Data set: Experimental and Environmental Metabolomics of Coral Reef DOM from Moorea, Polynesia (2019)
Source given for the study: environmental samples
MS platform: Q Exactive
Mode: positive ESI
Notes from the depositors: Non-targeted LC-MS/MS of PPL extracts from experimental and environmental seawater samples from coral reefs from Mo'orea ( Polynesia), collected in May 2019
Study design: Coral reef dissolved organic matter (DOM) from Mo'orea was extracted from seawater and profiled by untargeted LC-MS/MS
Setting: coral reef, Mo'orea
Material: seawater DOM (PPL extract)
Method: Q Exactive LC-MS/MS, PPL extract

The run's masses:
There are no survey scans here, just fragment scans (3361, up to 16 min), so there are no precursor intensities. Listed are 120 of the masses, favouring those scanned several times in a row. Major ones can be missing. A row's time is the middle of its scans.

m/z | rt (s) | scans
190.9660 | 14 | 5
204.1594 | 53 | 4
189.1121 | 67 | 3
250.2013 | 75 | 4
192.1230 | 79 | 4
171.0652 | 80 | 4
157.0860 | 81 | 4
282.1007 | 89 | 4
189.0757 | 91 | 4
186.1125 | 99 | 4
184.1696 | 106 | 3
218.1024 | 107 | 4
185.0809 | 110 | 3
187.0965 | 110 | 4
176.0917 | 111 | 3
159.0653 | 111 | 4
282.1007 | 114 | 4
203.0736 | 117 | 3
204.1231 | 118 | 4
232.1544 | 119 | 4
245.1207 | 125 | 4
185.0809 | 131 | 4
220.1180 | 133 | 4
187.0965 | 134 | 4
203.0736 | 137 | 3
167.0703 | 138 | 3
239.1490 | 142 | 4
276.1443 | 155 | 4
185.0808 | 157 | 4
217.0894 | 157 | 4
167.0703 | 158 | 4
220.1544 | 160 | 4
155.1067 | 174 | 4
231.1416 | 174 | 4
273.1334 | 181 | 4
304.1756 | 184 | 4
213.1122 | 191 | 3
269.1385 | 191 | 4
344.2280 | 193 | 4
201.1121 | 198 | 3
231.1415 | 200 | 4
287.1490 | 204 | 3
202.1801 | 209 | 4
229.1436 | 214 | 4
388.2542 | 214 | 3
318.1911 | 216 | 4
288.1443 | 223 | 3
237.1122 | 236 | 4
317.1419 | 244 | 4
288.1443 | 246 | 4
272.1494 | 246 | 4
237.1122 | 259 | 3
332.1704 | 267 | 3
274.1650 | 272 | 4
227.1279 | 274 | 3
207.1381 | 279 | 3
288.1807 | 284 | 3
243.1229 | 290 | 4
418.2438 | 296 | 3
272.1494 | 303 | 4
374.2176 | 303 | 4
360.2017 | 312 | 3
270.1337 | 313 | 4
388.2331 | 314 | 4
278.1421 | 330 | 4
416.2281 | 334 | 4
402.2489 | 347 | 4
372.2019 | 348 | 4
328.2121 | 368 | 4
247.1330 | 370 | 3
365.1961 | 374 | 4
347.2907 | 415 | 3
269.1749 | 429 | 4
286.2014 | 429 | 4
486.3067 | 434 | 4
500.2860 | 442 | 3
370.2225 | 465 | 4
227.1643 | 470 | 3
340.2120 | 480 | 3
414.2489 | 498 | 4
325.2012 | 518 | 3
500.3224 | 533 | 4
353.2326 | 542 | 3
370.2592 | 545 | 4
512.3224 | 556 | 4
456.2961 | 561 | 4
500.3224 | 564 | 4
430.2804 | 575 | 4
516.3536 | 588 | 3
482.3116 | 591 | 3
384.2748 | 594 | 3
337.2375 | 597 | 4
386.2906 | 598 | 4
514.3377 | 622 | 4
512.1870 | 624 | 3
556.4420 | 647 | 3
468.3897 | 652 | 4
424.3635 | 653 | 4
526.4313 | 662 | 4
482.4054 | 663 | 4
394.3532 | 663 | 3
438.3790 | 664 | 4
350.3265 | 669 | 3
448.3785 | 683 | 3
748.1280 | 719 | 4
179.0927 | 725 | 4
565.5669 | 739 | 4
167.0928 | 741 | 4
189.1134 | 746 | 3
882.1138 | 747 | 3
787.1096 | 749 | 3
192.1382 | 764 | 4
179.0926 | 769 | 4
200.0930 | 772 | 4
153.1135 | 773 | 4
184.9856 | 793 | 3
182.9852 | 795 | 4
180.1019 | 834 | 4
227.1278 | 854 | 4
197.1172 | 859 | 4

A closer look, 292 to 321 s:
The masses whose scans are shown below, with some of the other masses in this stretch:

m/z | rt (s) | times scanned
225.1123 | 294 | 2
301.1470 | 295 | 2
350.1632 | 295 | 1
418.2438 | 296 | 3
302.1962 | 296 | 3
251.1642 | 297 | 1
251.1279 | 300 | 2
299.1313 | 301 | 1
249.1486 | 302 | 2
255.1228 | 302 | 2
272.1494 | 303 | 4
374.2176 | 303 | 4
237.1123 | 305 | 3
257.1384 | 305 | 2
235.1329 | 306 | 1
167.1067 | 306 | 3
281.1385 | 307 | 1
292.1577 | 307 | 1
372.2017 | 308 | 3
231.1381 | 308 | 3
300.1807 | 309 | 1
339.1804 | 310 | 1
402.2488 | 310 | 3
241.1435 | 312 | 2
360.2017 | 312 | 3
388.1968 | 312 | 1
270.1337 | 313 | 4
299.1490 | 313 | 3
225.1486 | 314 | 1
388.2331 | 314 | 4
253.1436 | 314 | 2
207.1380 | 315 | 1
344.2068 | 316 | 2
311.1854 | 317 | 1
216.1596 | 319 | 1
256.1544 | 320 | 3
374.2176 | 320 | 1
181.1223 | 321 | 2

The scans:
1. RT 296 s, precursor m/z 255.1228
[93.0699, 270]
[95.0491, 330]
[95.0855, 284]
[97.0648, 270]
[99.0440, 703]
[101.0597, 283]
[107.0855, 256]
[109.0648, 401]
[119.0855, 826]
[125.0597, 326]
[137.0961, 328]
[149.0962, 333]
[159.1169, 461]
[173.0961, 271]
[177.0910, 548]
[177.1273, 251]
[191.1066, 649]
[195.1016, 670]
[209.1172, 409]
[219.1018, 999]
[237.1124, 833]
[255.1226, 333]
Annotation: The ion is C13H19O5+. This scan alone may not settle the call.
Assigned peaks:
- 93.0699 C7H9+
- 95.0491 C6H7O+
- 95.0855 C7H11+
- 97.0648 C6H9O+
- 99.0440 C5H7O2+
- 101.0597 C5H9O2+
- 107.0855 C8H11+
- 109.0648 C7H9O+
- 119.0855 C9H11+
- 159.1169 C12H15+
- 173.0961 C12H13O+
- 177.0910 C11H13O2+
- 177.1273 C12H17O+
- 191.1066 C12H15O2+
- 195.1016 C11H15O3+
- 209.1172 C12H17O3+
- 219.1018 C13H15O3+
- 237.1124 C13H17O4+
- 255.1226 C13H19O5+ precursor

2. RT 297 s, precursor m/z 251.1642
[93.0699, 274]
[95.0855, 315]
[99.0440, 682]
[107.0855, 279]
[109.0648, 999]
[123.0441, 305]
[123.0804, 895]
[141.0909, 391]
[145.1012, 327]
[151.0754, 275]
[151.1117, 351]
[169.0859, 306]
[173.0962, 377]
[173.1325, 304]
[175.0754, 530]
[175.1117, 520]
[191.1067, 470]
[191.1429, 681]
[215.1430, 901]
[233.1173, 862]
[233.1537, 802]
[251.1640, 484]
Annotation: The ion is C15H23O3+.
Assigned peaks:
- 93.0699 C7H9+
- 95.0855 C7H11+
- 99.0440 C5H7O2+
- 107.0855 C8H11+
- 109.0648 C7H9O+
- 123.0441 C7H7O2+
- 141.0909 C8H13O2+
- 151.0754 C9H11O2+
- 151.1117 C10H15O+
- 169.0859 C9H13O3+
- 173.0962 C12H13O+
- 173.1325 C13H17+
- 175.1117 C12H15O+
- 191.1067 C12H15O2+
- 191.1429 C13H19O+
- 215.1430 C15H19O+
- 233.1537 C15H21O2+
- 251.1640 C15H23O3+ precursor

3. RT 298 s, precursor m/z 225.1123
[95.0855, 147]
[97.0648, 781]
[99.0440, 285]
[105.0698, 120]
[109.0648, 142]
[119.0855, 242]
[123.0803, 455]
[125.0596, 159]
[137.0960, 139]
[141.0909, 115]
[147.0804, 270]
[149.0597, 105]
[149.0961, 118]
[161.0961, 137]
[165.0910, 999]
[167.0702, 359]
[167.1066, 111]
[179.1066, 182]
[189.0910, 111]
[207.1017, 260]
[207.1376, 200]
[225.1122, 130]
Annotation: The ion is C12H17O4+.
Assigned peaks:
- 95.0855 C7H11+
- 97.0648 C6H9O+
- 99.0440 C5H7O2+
- 105.0698 C8H9+
- 109.0648 C7H9O+
- 119.0855 C9H11+
- 141.0909 C8H13O2+
- 147.0804 C10H11O+
- 149.0597 C9H9O2+
- 161.0961 C11H13O+
- 167.0702 C9H11O3+
- 179.1066 C11H15O2+
- 189.0910 C12H13O2+
- 207.1017 C12H15O3+
- 225.1122 C12H17O4+ precursor

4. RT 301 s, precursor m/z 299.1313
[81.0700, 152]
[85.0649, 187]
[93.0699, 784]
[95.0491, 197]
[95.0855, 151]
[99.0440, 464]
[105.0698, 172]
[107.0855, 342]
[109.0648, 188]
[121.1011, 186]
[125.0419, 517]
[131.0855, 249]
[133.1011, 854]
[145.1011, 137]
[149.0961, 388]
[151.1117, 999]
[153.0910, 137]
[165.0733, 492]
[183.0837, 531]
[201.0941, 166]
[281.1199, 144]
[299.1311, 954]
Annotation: The ion is C15H23O4S+.
Assigned peaks:
- 81.0700 C6H9+
- 85.0649 C5H9O+
- 93.0699 C7H9+
- 95.0491 C6H7O+
- 95.0855 C7H11+
- 99.0440 C5H7O2+
- 105.0698 C8H9+
- 107.0855 C8H11+
- 109.0648 C7H9O+
- 125.0419 C7H9S+
- 131.0855 C10H11+
- 151.1117 C10H15O+
- 165.0733 C10H13S+
- 183.0837 C10H15OS+
- 201.0941 C10H17O2S+
- 281.1199 C15H21O3S+
- 299.1311 C15H23O4S+ precursor

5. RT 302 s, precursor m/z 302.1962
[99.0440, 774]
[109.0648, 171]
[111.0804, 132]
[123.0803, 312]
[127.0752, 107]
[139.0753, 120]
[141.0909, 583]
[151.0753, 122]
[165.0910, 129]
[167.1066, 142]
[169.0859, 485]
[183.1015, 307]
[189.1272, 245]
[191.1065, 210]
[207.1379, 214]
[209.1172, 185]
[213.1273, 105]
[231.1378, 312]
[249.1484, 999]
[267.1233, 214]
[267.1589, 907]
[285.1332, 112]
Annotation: Likely formula C15H24O5 ([M+NH4]+, ion C15H28NO5+).
Assigned peaks:
- 99.0440 C5H7O2+
- 109.0648 C7H9O+
- 111.0804 C7H11O+
- 141.0909 C8H13O2+
- 151.0753 C9H11O2+
- 169.0859 C9H13O3+
- 183.1015 C10H15O3+
- 189.1272 C13H17O+
- 191.1065 C12H15O2+
- 207.1379 C13H19O2+
- 209.1172 C12H17O3+
- 213.1273 C15H17O+
- 231.1378 C15H19O2+
- 249.1484 C15H21O3+
- 267.1589 C15H23O4+

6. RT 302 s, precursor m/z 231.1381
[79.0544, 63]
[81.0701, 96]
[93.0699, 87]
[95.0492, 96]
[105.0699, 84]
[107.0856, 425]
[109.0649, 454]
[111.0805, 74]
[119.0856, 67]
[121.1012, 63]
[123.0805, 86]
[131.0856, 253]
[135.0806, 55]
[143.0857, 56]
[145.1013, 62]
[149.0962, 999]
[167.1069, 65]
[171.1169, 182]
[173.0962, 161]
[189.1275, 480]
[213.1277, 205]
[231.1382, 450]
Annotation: The ion is C15H19O2+.
Assigned peaks:
- 79.0544 C6H7+
- 81.0701 C6H9+
- 93.0699 C7H9+
- 95.0492 C6H7O+
- 105.0699 C8H9+
- 107.0856 C8H11+
- 109.0649 C7H9O+
- 111.0805 C7H11O+
- 119.0856 C9H11+
- 131.0856 C10H11+
- 143.0857 C11H11+
- 171.1169 C13H15+
- 173.0962 C12H13O+
- 189.1275 C13H17O+
- 213.1277 C15H17O+
- 231.1382 C15H19O2+ precursor

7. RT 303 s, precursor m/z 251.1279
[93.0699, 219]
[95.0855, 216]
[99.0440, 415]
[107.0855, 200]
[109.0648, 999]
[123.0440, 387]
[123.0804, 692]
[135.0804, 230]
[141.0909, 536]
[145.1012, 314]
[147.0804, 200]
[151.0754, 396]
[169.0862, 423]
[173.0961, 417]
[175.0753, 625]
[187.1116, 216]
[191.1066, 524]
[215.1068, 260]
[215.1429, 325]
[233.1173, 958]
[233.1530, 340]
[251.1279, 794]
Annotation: The ion is C14H19O4+.
Assigned peaks:
- 93.0699 C7H9+
- 95.0855 C7H11+
- 99.0440 C5H7O2+
- 107.0855 C8H11+
- 109.0648 C7H9O+
- 123.0440 C7H7O2+
- 141.0909 C8H13O2+
- 147.0804 C10H11O+
- 151.0754 C9H11O2+
- 169.0862 C9H13O3+
- 173.0961 C12H13O+
- 175.0753 C11H11O2+
- 187.1116 C13H15O+
- 191.1066 C12H15O2+
- 215.1068 C14H15O2+
- 233.1173 C14H17O3+
- 251.1279 C14H19O4+ precursor

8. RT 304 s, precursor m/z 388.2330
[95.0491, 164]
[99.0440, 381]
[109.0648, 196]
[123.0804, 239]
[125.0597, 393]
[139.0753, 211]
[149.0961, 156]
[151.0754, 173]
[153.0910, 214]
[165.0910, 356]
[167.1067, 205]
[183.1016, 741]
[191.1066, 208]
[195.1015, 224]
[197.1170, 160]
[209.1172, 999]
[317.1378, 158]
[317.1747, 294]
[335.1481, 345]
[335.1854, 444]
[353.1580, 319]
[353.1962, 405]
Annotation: Likely formula C19H30O7 ([M+NH4]+, ion C19H34NO7+).
Assigned peaks:
- 95.0491 C6H7O+
- 99.0440 C5H7O2+
- 109.0648 C7H9O+
- 151.0754 C9H11O2+
- 183.1016 C10H15O3+
- 191.1066 C12H15O2+
- 195.1015 C11H15O3+
- 197.1170 C11H17O3+
- 209.1172 C12H17O3+
- 317.1747 C19H25O4+
- 335.1854 C19H27O5+
- 353.1962 C19H29O6+

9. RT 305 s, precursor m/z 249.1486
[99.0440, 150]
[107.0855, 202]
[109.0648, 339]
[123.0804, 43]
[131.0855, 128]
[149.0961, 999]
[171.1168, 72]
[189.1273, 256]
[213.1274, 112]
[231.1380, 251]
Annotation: The ion is C15H21O3+.
Assigned peaks:
- 99.0440 C5H7O2+
- 107.0855 C8H11+
- 109.0648 C7H9O+
- 131.0855 C10H11+
- 171.1168 C13H15+
- 189.1273 C13H17O+
- 213.1274 C15H17O+
- 231.1380 C15H19O2+

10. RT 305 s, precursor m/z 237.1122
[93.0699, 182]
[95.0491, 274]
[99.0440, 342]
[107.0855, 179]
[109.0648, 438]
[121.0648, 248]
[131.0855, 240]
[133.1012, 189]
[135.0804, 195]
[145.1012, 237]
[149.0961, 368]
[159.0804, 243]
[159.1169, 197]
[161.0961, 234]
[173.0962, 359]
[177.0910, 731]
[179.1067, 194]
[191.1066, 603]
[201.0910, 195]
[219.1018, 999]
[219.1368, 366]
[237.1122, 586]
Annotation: The ion is C13H17O4+.
Assigned peaks:
- 93.0699 C7H9+
- 95.0491 C6H7O+
- 99.0440 C5H7O2+
- 107.0855 C8H11+
- 109.0648 C7H9O+
- 131.0855 C10H11+
- 159.0804 C11H11O+
- 159.1169 C12H15+
- 161.0961 C11H13O+
- 173.0962 C12H13O+
- 177.0910 C11H13O2+
- 179.1067 C11H15O2+
- 191.1066 C12H15O2+
- 201.0910 C13H13O2+
- 219.1018 C13H15O3+
- 237.1122 C13H17O4+ precursor

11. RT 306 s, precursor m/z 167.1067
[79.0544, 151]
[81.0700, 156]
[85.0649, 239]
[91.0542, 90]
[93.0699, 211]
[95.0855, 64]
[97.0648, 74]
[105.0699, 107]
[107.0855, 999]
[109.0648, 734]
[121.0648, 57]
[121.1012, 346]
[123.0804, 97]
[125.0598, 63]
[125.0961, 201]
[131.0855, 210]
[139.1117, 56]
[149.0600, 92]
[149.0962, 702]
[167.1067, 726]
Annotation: The ion is C10H15O2+.
Assigned peaks:
- 79.0544 C6H7+
- 81.0700 C6H9+
- 85.0649 C5H9O+
- 91.0542 C7H7+
- 93.0699 C7H9+
- 95.0855 C7H11+
- 97.0648 C6H9O+
- 105.0699 C8H9+
- 107.0855 C8H11+
- 109.0648 C7H9O+
- 131.0855 C10H11+
- 139.1117 C9H15O+

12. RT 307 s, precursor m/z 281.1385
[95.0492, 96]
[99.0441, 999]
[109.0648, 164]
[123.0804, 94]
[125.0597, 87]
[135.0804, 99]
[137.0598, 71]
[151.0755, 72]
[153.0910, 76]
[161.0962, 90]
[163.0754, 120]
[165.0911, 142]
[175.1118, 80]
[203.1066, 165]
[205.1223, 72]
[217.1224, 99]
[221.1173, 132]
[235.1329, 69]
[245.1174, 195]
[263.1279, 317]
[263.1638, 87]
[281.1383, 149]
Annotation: The ion is C15H21O5+.
Assigned peaks:
- 95.0492 C6H7O+
- 99.0441 C5H7O2+
- 109.0648 C7H9O+
- 137.0598 C8H9O2+
- 151.0755 C9H11O2+
- 161.0962 C11H13O+
- 163.0754 C10H11O2+
- 175.1118 C12H15O+
- 203.1066 C13H15O2+
- 205.1223 C13H17O2+
- 217.1224 C14H17O2+
- 221.1173 C13H17O3+
- 235.1329 C14H19O3+
- 245.1174 C15H17O3+
- 263.1279 C15H19O4+
- 281.1383 C15H21O5+ precursor

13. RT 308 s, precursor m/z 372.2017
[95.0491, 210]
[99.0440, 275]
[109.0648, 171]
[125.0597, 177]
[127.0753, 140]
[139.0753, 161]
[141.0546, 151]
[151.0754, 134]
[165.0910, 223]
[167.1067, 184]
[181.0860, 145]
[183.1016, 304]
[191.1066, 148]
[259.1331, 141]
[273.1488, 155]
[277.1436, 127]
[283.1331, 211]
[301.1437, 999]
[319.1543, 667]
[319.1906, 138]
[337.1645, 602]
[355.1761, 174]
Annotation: Likely formula C18H26O7 ([M+NH4]+, ion C18H30NO7+).
Assigned peaks:
- 95.0491 C6H7O+
- 99.0440 C5H7O2+
- 109.0648 C7H9O+
- 141.0546 C7H9O3+
- 151.0754 C9H11O2+
- 181.0860 C10H13O3+
- 183.1016 C10H15O3+
- 191.1066 C12H15O2+
- 259.1331 C16H19O3+
- 273.1488 C17H21O3+
- 277.1436 C16H21O4+
- 283.1331 C18H19O3+
- 301.1437 C18H21O4+
- 319.1543 C18H23O5+
- 337.1645 C18H25O6+
- 355.1761 C18H27O7+

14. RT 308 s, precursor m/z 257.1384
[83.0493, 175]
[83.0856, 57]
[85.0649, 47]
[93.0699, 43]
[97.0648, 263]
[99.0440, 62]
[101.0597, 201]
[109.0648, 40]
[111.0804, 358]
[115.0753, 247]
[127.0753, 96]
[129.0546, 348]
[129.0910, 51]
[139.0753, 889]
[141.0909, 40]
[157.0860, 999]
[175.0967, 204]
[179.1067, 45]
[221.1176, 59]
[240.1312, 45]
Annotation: The ion is C13H21O5+.
Assigned peaks:
- 83.0493 C5H7O+
- 83.0856 C6H11+
- 85.0649 C5H9O+
- 93.0699 C7H9+
- 97.0648 C6H9O+
- 99.0440 C5H7O2+
- 101.0597 C5H9O2+
- 109.0648 C7H9O+
- 111.0804 C7H11O+
- 115.0753 C6H11O2+
- 129.0546 C6H9O3+
- 129.0910 C7H13O2+
- 141.0909 C8H13O2+
- 157.0860 C8H13O3+
- 175.0967 C8H15O4+
- 179.1067 C11H15O2+
- 221.1176 C13H17O3+

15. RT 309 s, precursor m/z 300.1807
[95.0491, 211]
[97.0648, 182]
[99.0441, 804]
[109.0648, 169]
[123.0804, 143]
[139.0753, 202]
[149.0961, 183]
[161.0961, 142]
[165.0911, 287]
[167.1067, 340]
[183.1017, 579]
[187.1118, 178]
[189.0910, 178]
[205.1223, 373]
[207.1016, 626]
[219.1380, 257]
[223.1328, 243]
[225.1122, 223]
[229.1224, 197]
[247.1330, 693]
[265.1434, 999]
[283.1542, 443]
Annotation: Likely formula C15H22O5 ([M+NH4]+, ion C15H26NO5+).
Assigned peaks:
- 95.0491 C6H7O+
- 97.0648 C6H9O+
- 99.0441 C5H7O2+
- 109.0648 C7H9O+
- 161.0961 C11H13O+
- 183.1017 C10H15O3+
- 187.1118 C13H15O+
- 189.0910 C12H13O2+
- 205.1223 C13H17O2+
- 207.1016 C12H15O3+
- 219.1380 C14H19O2+
- 223.1328 C13H19O3+
- 225.1122 C12H17O4+
- 229.1224 C15H17O2+
- 247.1330 C15H19O3+
- 265.1434 C15H21O4+
- 283.1542 C15H23O5+

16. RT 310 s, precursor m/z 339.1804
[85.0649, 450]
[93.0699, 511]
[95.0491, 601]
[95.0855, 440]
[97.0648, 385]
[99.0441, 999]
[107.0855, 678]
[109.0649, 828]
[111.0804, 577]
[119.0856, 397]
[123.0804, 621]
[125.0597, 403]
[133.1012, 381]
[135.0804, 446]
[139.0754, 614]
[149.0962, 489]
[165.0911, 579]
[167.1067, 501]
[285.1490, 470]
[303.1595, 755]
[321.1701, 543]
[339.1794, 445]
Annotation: The ion is C18H27O6+.
Assigned peaks:
- 85.0649 C5H9O+
- 93.0699 C7H9+
- 95.0491 C6H7O+
- 95.0855 C7H11+
- 97.0648 C6H9O+
- 99.0441 C5H7O2+
- 107.0855 C8H11+
- 109.0649 C7H9O+
- 111.0804 C7H11O+
- 119.0856 C9H11+
- 285.1490 C18H21O3+
- 303.1595 C18H23O4+
- 321.1701 C18H25O5+
- 339.1794 C18H27O6+ precursor

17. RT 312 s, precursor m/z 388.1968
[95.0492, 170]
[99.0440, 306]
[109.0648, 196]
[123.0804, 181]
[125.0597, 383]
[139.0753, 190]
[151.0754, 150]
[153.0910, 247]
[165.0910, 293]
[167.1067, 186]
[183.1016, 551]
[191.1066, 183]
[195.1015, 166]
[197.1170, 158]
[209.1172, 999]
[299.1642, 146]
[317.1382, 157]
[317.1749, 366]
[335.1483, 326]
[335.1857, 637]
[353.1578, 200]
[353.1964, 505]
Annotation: Likely formula C18H26O8 ([M+NH4]+, ion C18H30NO8+).
Assigned peaks:
- 95.0492 C6H7O+
- 99.0440 C5H7O2+
- 109.0648 C7H9O+
- 151.0754 C9H11O2+
- 183.1016 C10H15O3+
- 191.1066 C12H15O2+
- 195.1015 C11H15O3+
- 197.1170 C11H17O3+
- 209.1172 C12H17O3+
- 317.1382 C18H21O5+
- 335.1483 C18H23O6+

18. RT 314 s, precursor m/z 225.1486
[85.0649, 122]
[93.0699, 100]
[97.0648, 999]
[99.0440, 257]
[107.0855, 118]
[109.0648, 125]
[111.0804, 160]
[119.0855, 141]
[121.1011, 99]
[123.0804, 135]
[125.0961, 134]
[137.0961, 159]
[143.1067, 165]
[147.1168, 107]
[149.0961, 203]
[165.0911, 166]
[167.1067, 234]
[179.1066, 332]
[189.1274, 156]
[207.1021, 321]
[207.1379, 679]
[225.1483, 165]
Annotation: Likely formula C13H20O3 ([M+H]+, ion C13H21O3+).
Assigned peaks:
- 85.0649 C5H9O+
- 93.0699 C7H9+
- 97.0648 C6H9O+
- 99.0440 C5H7O2+
- 107.0855 C8H11+
- 109.0648 C7H9O+
- 111.0804 C7H11O+
- 119.0855 C9H11+
- 143.1067 C8H15O2+
- 147.1168 C11H15+
- 179.1066 C11H15O2+
- 189.1274 C13H17O+
- 207.1379 C13H19O2+
- 225.1483 C13H21O3+ precursor

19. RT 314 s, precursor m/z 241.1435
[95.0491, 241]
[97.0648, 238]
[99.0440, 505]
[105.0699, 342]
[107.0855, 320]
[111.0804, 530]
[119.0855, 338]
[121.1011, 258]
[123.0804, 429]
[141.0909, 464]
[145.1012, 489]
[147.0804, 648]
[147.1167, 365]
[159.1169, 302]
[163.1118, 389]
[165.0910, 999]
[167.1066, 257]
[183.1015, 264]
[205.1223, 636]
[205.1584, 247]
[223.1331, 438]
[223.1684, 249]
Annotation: Likely formula C13H20O4 ([M+H]+, ion C13H21O4+).
Assigned peaks:
- 95.0491 C6H7O+
- 97.0648 C6H9O+
- 99.0440 C5H7O2+
- 105.0699 C8H9+
- 107.0855 C8H11+
- 111.0804 C7H11O+
- 119.0855 C9H11+
- 141.0909 C8H13O2+
- 147.0804 C10H11O+
- 147.1167 C11H15+
- 159.1169 C12H15+
- 163.1118 C11H15O+
- 183.1015 C10H15O3+
- 205.1223 C13H17O2+
- 223.1331 C13H19O3+

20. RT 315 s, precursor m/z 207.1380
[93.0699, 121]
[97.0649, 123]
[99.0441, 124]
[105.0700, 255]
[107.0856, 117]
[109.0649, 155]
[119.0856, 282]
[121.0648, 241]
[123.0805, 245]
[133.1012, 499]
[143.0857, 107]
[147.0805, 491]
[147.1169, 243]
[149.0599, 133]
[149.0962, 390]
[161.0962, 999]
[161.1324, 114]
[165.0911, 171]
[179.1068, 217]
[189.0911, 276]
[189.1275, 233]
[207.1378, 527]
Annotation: The ion is C13H19O2+.
Assigned peaks:
- 93.0699 C7H9+
- 97.0649 C6H9O+
- 99.0441 C5H7O2+
- 105.0700 C8H9+
- 107.0856 C8H11+
- 109.0649 C7H9O+
- 119.0856 C9H11+
- 143.0857 C11H11+
- 147.0805 C10H11O+
- 147.1169 C11H15+
- 149.0599 C9H9O2+
- 161.0962 C11H13O+
- 161.1324 C12H17+
- 179.1068 C11H15O2+
- 189.1275 C13H17O+
- 207.1378 C13H19O2+ precursor

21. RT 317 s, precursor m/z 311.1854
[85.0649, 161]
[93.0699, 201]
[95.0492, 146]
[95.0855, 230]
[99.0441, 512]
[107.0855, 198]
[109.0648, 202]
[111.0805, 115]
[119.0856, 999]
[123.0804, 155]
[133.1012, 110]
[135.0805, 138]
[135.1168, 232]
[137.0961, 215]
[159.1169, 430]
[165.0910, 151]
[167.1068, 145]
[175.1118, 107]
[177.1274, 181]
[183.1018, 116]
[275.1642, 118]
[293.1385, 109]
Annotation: The ion is C17H27O5+.
Assigned peaks:
- 85.0649 C5H9O+
- 93.0699 C7H9+
- 95.0492 C6H7O+
- 95.0855 C7H11+
- 99.0441 C5H7O2+
- 107.0855 C8H11+
- 109.0648 C7H9O+
- 111.0805 C7H11O+
- 119.0856 C9H11+
- 135.1168 C10H15+
- 159.1169 C12H15+
- 175.1118 C12H15O+
- 177.1274 C12H17O+
- 183.1018 C10H15O3+
- 275.1642 C17H23O3+

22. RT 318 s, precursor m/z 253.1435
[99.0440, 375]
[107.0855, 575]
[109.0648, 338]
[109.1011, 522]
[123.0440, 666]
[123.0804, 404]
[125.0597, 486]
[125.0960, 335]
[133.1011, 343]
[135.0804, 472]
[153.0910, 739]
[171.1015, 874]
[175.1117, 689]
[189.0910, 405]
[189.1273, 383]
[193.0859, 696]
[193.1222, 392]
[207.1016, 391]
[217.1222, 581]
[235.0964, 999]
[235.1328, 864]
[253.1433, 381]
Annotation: The ion is C14H21O4+.
Assigned peaks:
- 99.0440 C5H7O2+
- 107.0855 C8H11+
- 109.0648 C7H9O+
- 109.1011 C8H13+
- 123.0440 C7H7O2+
- 171.1015 C9H15O3+
- 175.1117 C12H15O+
- 189.0910 C12H13O2+
- 189.1273 C13H17O+
- 193.0859 C11H13O3+
- 193.1222 C12H17O2+
- 207.1016 C12H15O3+
- 217.1222 C14H17O2+
- 235.1328 C14H19O3+
- 253.1433 C14H21O4+ precursor

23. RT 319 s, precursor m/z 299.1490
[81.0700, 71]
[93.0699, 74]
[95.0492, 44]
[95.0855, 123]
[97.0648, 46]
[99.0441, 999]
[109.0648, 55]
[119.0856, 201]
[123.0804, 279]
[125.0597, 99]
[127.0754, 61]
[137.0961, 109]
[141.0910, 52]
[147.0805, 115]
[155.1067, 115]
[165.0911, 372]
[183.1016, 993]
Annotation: Likely formula C15H22O6 ([M+H]+, ion C15H23O6+).
Assigned peaks:
- 81.0700 C6H9+
- 93.0699 C7H9+
- 95.0492 C6H7O+
- 95.0855 C7H11+
- 97.0648 C6H9O+
- 99.0441 C5H7O2+
- 109.0648 C7H9O+
- 119.0856 C9H11+
- 141.0910 C8H13O2+
- 147.0805 C10H11O+
- 155.1067 C9H15O2+
- 183.1016 C10H15O3+

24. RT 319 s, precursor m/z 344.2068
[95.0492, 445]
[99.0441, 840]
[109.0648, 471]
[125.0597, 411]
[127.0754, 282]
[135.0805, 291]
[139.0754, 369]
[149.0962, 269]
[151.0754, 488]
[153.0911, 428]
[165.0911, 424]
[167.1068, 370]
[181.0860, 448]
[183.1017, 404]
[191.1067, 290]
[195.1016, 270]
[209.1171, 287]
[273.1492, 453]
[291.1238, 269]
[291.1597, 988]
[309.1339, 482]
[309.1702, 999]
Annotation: Likely formula C17H26O6 ([M+NH4]+, ion C17H30NO6+).
Assigned peaks:
- 95.0492 C6H7O+
- 99.0441 C5H7O2+
- 109.0648 C7H9O+
- 151.0754 C9H11O2+
- 181.0860 C10H13O3+
- 183.1017 C10H15O3+
- 195.1016 C11H15O3+
- 209.1171 C12H17O3+
- 273.1492 C17H21O3+
- 291.1597 C17H23O4+
- 309.1702 C17H25O5+

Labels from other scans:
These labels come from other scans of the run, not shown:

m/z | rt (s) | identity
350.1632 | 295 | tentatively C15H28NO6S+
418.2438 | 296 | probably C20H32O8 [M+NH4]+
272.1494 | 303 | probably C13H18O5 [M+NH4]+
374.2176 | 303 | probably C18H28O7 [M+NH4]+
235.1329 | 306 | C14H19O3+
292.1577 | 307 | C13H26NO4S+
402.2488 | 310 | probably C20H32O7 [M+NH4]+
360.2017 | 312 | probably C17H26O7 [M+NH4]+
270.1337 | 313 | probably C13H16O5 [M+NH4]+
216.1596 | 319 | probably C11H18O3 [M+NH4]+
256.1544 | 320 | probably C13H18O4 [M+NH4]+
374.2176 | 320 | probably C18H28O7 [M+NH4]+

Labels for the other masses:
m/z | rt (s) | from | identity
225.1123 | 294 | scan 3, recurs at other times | C12H17O4+ (perhaps background, or a peak's tail)
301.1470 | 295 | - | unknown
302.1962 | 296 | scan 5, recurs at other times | probably C15H24O5 [M+NH4]+ (perhaps background, or a peak's tail)
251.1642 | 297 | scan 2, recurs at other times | C15H23O3+ (perhaps background, or a peak's tail)
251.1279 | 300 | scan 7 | C14H19O4+
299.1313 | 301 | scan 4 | C15H23O4S+
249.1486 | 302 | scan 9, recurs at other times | C15H21O3+ (perhaps background, or a peak's tail)
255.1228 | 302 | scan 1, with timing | probably [M+H]+ of the molecule that gives 272.1494 (C13H18O5)
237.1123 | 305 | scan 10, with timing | probably [M+H-H2O]+ of the molecule that gives 272.1494 (C13H18O5)
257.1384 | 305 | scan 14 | C13H21O5+
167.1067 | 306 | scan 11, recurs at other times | C10H15O2+ (perhaps background, or a peak's tail)
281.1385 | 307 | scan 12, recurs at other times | C15H21O5+ (perhaps background, or a peak's tail)
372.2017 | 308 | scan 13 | probably C18H26O7 [M+NH4]+
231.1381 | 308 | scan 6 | C15H19O2+
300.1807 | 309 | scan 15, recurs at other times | probably C15H22O5 [M+NH4]+ (perhaps background, or a peak's tail)
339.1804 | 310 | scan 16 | C18H27O6+
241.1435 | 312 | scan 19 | probably C13H20O4 [M+H]+
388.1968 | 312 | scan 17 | probably C18H26O8 [M+NH4]+
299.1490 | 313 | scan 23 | probably C15H22O6 [M+H]+
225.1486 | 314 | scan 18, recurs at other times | probably C13H20O3 [M+H]+ (perhaps background, or a peak's tail)
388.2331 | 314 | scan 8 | probably C19H30O7 [M+NH4]+
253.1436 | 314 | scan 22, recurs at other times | C14H21O4+ (perhaps background, or a peak's tail)
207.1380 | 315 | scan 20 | C13H19O2+
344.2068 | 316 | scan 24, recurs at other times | probably C17H26O6 [M+NH4]+ (perhaps background, or a peak's tail)
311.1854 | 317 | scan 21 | C17H27O5+
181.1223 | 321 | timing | probably [M+H-H2O]+ of the molecule that gives 216.1596 (C11H18O3)

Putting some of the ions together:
- At 303 s, 3 masses probably come from one molecule, C13H18O5: 272.1494 [M+NH4]+, 255.1228 [M+H]+ and 237.1123 [M+H-H2O]+.
- At 319 s, 2 masses probably come from one molecule, C11H18O3: 216.1596 [M+NH4]+ and 181.1223 [M+H-H2O]+.